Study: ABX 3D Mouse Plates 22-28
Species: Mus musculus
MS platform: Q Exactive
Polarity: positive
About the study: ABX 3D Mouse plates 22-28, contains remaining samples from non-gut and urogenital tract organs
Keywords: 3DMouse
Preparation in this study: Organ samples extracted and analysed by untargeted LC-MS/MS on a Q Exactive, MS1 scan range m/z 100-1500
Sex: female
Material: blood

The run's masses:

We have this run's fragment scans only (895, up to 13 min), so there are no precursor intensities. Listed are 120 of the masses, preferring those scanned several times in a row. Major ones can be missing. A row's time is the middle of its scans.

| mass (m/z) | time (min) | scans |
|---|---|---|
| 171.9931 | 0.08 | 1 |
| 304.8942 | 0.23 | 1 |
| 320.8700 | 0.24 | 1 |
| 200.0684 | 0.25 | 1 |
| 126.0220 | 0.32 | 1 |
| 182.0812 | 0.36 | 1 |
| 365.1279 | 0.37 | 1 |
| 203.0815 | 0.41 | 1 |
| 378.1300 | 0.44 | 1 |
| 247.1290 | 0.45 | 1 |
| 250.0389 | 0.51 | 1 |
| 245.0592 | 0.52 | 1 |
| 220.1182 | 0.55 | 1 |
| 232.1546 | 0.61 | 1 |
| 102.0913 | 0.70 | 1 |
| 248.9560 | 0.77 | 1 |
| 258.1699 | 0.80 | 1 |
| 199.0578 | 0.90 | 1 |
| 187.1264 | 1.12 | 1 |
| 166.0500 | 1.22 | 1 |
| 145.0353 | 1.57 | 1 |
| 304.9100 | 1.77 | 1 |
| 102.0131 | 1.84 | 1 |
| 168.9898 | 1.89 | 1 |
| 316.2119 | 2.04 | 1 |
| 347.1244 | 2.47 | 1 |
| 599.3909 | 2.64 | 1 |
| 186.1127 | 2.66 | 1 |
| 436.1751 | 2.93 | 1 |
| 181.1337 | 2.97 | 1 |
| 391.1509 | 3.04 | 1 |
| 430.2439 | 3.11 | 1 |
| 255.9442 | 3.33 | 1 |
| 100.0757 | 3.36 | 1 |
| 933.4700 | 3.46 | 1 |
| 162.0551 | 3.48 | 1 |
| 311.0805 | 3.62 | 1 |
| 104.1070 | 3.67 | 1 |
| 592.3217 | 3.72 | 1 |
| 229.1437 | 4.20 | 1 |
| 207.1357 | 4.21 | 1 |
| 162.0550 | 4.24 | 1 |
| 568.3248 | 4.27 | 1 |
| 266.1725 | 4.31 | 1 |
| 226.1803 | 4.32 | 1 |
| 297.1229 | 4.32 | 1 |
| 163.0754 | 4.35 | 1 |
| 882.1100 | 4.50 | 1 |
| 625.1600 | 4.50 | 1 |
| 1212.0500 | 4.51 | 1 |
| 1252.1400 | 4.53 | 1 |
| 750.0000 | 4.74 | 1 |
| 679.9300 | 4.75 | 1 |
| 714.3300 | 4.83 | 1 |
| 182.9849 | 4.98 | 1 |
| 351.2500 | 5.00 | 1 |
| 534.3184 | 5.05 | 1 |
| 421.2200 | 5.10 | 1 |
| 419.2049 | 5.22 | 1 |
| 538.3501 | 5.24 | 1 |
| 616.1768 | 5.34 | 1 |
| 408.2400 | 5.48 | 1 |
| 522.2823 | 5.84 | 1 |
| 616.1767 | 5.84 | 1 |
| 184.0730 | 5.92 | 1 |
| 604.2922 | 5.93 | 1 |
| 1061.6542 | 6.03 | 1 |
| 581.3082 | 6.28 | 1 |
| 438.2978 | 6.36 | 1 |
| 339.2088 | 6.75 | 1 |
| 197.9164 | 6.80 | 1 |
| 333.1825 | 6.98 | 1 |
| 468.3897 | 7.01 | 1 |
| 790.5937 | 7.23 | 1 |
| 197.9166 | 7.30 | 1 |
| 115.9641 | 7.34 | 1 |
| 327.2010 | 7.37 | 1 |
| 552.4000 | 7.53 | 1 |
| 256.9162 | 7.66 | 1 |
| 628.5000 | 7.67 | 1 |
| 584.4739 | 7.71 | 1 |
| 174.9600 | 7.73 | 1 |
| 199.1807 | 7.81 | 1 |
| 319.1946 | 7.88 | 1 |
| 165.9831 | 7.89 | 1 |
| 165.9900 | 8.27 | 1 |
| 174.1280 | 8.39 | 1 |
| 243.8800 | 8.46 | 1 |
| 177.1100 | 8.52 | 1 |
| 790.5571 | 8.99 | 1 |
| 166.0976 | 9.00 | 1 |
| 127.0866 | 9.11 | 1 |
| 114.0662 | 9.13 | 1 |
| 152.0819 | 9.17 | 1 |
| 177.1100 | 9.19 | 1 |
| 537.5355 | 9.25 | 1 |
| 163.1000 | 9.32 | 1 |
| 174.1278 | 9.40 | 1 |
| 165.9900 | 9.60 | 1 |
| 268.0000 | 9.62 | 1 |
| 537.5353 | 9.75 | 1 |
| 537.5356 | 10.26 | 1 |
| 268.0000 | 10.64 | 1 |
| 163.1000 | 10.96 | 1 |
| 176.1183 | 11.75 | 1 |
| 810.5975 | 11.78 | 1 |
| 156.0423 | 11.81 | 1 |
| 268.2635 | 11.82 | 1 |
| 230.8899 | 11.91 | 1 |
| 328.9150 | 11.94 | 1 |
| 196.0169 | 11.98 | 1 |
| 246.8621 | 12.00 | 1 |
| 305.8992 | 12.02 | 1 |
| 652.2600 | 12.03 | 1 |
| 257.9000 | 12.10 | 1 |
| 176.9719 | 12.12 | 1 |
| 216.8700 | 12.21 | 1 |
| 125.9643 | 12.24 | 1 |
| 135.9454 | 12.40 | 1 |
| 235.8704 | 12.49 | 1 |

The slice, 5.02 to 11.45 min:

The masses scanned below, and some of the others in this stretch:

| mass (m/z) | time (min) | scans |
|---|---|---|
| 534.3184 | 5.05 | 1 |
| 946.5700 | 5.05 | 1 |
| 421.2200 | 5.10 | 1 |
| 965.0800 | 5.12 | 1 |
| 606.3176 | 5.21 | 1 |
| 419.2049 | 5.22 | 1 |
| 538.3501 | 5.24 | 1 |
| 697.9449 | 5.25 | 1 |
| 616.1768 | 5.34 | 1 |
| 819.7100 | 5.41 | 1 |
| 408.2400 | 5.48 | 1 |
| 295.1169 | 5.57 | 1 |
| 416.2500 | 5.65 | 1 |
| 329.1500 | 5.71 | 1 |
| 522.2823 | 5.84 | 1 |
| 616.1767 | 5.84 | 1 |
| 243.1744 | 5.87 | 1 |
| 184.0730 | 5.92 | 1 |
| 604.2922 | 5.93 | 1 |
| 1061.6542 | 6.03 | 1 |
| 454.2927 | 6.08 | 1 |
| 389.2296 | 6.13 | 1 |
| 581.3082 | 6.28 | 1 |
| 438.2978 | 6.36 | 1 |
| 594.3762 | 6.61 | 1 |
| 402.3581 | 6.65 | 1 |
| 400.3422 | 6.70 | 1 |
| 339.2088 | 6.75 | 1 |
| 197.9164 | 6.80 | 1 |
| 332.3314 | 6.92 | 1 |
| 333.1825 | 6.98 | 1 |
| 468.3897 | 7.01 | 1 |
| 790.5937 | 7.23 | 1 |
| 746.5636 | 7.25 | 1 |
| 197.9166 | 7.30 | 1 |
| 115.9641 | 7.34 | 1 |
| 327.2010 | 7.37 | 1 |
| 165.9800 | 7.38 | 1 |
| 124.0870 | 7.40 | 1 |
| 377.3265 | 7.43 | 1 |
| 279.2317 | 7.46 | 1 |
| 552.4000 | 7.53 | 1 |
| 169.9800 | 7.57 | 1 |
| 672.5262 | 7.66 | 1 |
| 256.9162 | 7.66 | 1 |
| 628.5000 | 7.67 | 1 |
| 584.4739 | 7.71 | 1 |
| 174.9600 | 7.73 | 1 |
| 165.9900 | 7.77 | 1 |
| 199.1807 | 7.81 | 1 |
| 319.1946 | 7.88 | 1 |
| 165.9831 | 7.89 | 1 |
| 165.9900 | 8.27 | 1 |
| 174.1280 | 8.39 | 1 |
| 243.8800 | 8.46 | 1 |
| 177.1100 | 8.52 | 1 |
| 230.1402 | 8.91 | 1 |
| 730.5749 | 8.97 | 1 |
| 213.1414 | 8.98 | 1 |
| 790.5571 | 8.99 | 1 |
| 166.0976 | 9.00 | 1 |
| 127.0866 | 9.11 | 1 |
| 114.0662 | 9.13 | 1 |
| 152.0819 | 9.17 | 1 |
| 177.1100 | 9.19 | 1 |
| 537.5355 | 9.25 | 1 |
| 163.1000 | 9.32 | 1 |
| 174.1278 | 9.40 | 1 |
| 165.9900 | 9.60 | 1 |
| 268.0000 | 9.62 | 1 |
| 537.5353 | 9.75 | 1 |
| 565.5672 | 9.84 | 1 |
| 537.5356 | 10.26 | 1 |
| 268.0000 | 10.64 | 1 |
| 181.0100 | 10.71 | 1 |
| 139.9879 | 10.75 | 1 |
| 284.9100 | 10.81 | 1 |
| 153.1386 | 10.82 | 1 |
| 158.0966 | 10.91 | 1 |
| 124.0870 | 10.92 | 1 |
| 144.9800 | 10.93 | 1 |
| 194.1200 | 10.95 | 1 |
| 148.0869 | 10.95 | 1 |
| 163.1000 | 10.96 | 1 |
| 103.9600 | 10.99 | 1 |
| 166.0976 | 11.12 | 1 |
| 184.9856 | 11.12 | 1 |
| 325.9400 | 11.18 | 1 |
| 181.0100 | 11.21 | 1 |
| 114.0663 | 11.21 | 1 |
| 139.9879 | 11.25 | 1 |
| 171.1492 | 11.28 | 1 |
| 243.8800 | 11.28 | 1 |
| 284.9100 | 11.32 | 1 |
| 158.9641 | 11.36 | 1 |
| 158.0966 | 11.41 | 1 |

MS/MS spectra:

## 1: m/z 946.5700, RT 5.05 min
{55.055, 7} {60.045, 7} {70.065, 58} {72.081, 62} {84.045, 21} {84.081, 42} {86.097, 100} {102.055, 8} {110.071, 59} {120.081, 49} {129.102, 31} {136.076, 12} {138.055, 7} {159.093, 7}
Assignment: By mass alone: 120.081 C8H10N+, 110.071 C5H8N3+, 86.097 C5H12N+, 72.081 C4H10N+, 70.065 C4H8N+.

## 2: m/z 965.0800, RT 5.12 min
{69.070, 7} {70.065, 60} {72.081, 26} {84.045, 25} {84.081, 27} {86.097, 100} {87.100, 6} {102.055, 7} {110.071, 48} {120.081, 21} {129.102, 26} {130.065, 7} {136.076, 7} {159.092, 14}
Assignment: By mass alone: 110.071 C5H8N3+, 86.097 C5H12N+, 84.081 C5H10N+, 72.081 C4H10N+, 70.065 C4H8N+.

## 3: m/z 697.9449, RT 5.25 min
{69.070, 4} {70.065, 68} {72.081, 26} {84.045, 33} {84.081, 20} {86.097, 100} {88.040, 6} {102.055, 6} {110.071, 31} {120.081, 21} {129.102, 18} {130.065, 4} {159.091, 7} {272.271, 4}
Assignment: By mass alone: 110.071 C5H8N3+, 86.097 C5H12N+, 84.045 C4H6NO+, 72.081 C4H10N+, 70.065 C4H8N+.

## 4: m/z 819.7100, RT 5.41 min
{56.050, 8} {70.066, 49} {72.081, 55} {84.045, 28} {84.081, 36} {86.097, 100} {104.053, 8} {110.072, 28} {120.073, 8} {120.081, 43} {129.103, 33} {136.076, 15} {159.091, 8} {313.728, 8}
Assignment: By mass alone: 120.081 C8H10N+, 86.097 C5H12N+, 84.081 C5H10N+, 72.081 C4H10N+, 70.066 C4H8N+.

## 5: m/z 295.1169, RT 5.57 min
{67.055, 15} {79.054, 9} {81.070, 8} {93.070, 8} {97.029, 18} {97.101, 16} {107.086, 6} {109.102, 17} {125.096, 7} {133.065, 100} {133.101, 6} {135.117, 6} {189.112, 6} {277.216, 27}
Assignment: Best ion formula, uncertain: C15H19O6+. This scan alone may not settle the call. Estimated probability 0.71.

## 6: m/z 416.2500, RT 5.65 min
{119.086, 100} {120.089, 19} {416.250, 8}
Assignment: By mass alone: 119.086 C9H11+.

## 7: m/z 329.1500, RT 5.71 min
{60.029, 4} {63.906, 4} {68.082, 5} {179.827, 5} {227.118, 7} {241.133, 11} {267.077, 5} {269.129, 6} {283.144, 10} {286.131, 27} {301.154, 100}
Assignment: C18H21N2O4+; most likely C18H20N2O4 as [M+H]+. No structure assigned. Estimated probability 0.80.
Possible structures for C18H20N2O4 [M+H]+ (probability):
  C=CC1=C(C)C(=Cc2[nH]c(C=O)c(CCC(=O)OC)c2C)NC1=O 0.06
  C=CC1=C(C)C(=O)NC1=Cc1[nH]c(C=O)c(CCC(=O)OC)c1C 0.06
  CCC1=C(C)C(=O)n2c1cc1c(C)c(CCC(=O)O)c(C)n1c2=O 0.04
  CCC1=C(C)C(=O)n2c1cc1c(C)c(CC(=O)OC)c(C)n1c2=O 0.03
  CCC1=C2CCc3c([nH]c(C=O)c3CCC(=O)OC)C=C2NC1=O 0.03
  not listed 0.78

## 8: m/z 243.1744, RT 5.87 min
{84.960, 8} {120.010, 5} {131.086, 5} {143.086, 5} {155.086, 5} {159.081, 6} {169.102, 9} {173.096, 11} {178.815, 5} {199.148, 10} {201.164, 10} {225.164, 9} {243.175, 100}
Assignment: The ion is C17H23O+. Estimated probability 0.99.

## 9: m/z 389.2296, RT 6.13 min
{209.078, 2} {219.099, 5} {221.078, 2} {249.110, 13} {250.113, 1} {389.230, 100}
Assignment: C21H34NaO5+; most likely C21H34O5 as [M+Na]+. No structure assigned. Estimated probability 0.92.

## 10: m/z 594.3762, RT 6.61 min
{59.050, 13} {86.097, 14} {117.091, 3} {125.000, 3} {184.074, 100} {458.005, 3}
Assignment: Likely the lipid PC 21:1;O (C29H57NO9P, [M]+). Estimated probability 0.82.

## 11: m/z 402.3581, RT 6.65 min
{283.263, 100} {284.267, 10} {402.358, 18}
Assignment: The ion is C23H48NO4+. Estimated probability 0.91.

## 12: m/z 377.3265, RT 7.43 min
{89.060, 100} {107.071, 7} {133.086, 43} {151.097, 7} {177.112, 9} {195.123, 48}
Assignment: C21H45O5+; most likely C21H44O5 as [M+H]+. No structure assigned. Estimated probability 0.98.
Possible structures for C21H44O5 [M+H]+ (probability):
  2-[2-[2-(2-tridecoxyethoxy)ethoxy]ethoxy]ethanol, CCCCCCCCCCCCCOCCOCCOCCOCCO 0.46
  2-[2-[2-[2-(11-methyldodecoxy)ethoxy]ethoxy]ethoxy]ethanol, CC(C)CCCCCCCCCCOCCOCCOCCOCCO 0.03
  not listed 0.51

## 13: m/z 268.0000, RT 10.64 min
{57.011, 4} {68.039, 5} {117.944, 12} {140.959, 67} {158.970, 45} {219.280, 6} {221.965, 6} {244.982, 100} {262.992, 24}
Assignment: Likely inorganic or metal-containing ion. Estimated probability 0.80.

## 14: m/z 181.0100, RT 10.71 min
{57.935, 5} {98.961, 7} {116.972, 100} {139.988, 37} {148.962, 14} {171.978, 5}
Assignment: Likely inorganic or metal-containing ion. Estimated probability 0.80.

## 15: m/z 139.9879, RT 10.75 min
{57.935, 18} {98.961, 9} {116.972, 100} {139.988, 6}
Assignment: Likely inorganic or metal-containing ion. Estimated probability 0.80.

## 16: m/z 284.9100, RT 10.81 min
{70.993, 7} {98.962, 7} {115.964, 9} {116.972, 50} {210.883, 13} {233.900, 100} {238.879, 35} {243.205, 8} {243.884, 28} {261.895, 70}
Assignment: Likely inorganic or metal-containing ion. Estimated probability 0.80.

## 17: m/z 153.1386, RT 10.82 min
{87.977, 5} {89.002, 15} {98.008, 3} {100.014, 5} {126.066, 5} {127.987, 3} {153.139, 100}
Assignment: Best ion formula, uncertain: C9H17N2+. This scan alone may not settle the call.

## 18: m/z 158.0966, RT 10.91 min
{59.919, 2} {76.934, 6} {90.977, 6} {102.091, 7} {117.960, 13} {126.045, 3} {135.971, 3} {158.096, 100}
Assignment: Likely inorganic or metal-containing ion. This scan alone may not settle the call. Estimated probability 0.78.

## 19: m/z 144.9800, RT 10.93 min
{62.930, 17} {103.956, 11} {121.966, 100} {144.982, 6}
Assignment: Likely inorganic or metal-containing ion. This scan alone may not settle the call. Estimated probability 0.78.

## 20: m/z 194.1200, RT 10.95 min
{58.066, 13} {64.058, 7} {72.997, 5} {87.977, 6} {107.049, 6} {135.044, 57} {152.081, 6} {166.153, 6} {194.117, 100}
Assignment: C11H16NO2+; most likely C11H15NO2 as [M+H]+. No structure assigned. Estimated probability 0.83.
Possible structures for C11H15NO2 [M+H]+ (probability):
  Butyl 4-aminobenzoate, CCCCOC(=O)c1ccc(N)cc1 0.34
  pentyl pyridine-4-carboxylate, CCCCCOC(=O)c1ccncc1 0.04
  not listed 0.62

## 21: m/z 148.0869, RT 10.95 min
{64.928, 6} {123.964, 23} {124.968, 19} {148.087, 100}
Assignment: The ion is C8H10N3+. This scan alone may not settle the call.

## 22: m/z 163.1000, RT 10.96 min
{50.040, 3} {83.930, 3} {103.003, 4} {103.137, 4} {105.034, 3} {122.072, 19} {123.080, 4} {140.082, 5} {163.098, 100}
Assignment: By mass alone: 123.080 C8H11O+, 122.072 C6H8N3+.

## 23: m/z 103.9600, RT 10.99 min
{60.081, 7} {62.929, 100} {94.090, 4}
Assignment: Likely inorganic or metal-containing ion. This scan alone may not settle the call. Estimated probability 0.78.

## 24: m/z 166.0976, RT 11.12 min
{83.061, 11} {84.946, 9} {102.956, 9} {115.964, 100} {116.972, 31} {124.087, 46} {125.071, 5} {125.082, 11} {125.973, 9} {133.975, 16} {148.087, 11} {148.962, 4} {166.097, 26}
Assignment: The ion is C8H12N3O+. This scan alone may not settle the call. Much of the strong signal is not assigned to this ion.

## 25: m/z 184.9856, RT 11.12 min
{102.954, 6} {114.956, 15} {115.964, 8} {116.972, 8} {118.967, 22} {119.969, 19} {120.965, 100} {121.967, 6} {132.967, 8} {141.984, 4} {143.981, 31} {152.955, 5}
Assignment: Likely inorganic or metal-containing ion. Estimated probability 0.80.

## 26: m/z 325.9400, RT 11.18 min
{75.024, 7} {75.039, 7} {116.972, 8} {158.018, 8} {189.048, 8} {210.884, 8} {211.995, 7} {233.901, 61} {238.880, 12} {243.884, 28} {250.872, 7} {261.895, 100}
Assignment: Likely inorganic or metal-containing ion. Estimated probability 0.80.

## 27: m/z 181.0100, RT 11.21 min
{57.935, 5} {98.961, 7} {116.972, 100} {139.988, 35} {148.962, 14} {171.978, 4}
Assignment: Likely inorganic or metal-containing ion. Estimated probability 0.80.

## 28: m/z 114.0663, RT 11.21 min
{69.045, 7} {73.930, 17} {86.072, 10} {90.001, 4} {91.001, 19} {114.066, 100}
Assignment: C4H8N3O+; most likely C4H7N3O as [M+H]+. No structure assigned.

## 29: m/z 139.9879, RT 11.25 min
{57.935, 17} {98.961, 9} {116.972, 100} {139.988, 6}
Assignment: Likely inorganic or metal-containing ion. This scan alone may not settle the call. Estimated probability 0.78.

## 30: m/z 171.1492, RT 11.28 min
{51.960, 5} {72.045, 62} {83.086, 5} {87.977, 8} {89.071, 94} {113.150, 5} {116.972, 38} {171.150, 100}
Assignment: [M+H]+ of C9H18N2O; best candidate, uncertain: 3-Cyclohexyl-1,1-dimethylurea, CN(C)C(=O)NC1CCCCC1. Estimated probability 0.57.
Possible structures for C9H18N2O [M+H]+ (probability):
  3-Cyclohexyl-1,1-dimethylurea, CN(C)C(=O)NC1CCCCC1 0.57
  not listed 0.43

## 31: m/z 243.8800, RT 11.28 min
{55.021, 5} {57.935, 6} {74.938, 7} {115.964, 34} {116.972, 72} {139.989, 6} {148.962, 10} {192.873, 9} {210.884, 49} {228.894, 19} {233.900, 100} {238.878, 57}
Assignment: Likely inorganic or metal-containing ion. Estimated probability 0.80.

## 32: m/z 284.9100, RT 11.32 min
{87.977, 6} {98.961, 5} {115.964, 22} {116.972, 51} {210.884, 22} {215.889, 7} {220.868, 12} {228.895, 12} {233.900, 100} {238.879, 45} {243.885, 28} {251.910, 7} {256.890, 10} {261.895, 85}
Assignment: Likely inorganic or metal-containing ion. Estimated probability 0.80.

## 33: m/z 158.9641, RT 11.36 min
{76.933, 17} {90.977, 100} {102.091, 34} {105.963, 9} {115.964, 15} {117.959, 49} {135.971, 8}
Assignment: Likely salt cluster ion. Estimated probability 0.80.

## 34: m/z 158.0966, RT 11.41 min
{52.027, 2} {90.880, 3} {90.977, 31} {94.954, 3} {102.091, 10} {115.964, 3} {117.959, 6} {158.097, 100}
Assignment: Likely inorganic or metal-containing ion. This scan alone may not settle the call. Estimated probability 0.78.

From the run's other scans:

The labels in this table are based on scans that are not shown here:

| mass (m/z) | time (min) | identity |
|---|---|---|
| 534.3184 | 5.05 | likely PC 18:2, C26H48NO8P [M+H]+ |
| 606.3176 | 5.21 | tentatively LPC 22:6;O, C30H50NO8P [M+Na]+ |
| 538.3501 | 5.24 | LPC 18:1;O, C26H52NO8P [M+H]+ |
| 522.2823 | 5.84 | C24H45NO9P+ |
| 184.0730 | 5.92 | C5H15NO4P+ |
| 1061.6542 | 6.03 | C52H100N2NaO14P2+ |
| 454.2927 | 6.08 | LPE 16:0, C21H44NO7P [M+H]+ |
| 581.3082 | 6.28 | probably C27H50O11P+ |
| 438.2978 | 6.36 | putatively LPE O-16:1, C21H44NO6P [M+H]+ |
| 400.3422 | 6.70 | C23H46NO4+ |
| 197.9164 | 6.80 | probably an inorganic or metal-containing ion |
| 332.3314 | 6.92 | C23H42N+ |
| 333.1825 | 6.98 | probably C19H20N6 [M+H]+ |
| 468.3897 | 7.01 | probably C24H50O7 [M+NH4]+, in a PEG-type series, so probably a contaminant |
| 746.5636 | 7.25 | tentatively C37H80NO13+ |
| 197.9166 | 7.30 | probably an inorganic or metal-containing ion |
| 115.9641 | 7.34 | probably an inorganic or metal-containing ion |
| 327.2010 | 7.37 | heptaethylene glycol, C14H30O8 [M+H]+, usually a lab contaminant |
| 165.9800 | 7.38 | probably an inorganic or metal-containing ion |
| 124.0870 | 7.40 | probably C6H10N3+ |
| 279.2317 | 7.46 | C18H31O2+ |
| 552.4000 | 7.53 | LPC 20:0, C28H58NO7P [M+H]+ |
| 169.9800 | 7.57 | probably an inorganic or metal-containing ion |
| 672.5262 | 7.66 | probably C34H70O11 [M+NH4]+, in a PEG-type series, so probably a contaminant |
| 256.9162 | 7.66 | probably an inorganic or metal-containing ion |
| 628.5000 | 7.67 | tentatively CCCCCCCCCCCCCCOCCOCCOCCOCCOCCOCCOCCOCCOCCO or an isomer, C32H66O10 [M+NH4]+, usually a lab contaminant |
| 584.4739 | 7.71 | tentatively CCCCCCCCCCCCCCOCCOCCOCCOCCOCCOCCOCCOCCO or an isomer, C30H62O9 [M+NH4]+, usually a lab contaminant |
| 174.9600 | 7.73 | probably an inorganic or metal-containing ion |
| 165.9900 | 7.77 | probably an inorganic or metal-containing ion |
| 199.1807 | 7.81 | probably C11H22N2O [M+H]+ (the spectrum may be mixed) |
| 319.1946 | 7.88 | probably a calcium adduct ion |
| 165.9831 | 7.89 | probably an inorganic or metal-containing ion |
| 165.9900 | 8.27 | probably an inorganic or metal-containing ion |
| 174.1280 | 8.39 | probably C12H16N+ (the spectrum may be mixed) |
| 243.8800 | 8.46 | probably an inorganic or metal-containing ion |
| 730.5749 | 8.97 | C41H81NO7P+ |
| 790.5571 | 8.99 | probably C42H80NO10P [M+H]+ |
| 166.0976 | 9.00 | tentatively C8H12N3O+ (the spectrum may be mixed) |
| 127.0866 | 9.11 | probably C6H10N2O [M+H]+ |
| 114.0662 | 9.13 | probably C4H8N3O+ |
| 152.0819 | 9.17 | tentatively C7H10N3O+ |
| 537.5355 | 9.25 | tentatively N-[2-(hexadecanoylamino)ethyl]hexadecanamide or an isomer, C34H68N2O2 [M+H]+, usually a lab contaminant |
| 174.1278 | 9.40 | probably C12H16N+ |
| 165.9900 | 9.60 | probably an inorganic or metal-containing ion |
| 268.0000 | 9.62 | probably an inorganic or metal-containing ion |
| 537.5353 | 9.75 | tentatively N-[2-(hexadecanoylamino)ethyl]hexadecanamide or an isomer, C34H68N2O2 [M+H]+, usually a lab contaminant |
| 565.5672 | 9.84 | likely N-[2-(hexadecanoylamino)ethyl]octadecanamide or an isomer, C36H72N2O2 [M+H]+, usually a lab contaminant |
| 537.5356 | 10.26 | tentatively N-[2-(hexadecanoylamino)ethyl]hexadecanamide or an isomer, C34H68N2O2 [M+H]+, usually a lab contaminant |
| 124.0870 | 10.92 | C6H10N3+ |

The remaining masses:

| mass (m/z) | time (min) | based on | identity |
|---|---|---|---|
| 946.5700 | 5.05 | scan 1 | unknown |
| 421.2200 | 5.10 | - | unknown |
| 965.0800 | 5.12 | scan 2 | unknown |
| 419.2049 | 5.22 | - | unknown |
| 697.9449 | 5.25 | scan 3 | unknown |
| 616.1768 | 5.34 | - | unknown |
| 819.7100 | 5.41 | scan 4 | unknown |
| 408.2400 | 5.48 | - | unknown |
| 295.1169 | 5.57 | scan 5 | tentatively C15H19O6+ |
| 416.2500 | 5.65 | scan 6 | unknown |
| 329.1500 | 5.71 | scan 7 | probably C18H20N2O4 [M+H]+ |
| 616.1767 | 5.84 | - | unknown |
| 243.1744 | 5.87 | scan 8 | C17H23O+ |
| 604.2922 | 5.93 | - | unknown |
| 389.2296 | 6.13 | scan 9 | probably C21H34O5 [M+Na]+ |
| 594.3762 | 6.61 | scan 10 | likely PC 21:1;O, C29H57NO9P [M]+ |
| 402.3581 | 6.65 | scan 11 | C23H48NO4+ |
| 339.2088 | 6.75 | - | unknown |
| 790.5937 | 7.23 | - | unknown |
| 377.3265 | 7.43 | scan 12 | probably C21H44O5 [M+H]+ |
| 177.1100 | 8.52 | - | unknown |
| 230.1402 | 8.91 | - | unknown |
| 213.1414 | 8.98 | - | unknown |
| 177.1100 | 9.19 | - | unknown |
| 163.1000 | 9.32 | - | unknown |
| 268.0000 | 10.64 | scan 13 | probably an inorganic or metal-containing ion |
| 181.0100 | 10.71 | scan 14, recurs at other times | probably an inorganic or metal-containing ion (perhaps background, or a peak's tail) |
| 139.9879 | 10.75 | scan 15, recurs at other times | probably an inorganic or metal-containing ion (perhaps background, or a peak's tail) |
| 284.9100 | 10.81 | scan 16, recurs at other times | probably an inorganic or metal-containing ion (perhaps background, or a peak's tail) |
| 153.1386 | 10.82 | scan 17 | tentatively C9H17N2+ |
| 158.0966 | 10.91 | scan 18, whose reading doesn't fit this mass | unknown |
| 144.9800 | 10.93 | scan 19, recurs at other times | probably an inorganic or metal-containing ion (perhaps background, or a peak's tail) |
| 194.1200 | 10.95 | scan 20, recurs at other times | probably C11H15NO2 [M+H]+ (perhaps background, or a peak's tail) |
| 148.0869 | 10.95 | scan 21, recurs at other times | probably C8H10N3+ (perhaps background, or a peak's tail) |
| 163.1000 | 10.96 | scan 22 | unknown |
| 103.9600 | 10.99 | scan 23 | probably an inorganic or metal-containing ion |
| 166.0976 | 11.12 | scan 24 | probably C8H12N3O+ (the spectrum may be mixed) |
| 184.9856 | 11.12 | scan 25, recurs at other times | probably an inorganic or metal-containing ion (perhaps background, or a peak's tail) |
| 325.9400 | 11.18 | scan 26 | probably an inorganic or metal-containing ion |
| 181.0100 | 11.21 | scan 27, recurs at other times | probably an inorganic or metal-containing ion (perhaps background, or a peak's tail) |
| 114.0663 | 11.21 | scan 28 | probably C4H7N3O [M+H]+ |
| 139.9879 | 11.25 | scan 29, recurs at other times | probably an inorganic or metal-containing ion (perhaps background, or a peak's tail) |
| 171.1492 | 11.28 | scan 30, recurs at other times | tentatively 3-Cyclohexyl-1,1-dimethylurea, C9H18N2O [M+H]+ (perhaps background, or a peak's tail) |
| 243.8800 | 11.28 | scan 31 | probably an inorganic or metal-containing ion |
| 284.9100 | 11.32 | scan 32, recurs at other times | probably an inorganic or metal-containing ion (perhaps background, or a peak's tail) |
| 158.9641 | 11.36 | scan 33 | probably a salt cluster ion |
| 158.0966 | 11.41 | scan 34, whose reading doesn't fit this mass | unknown |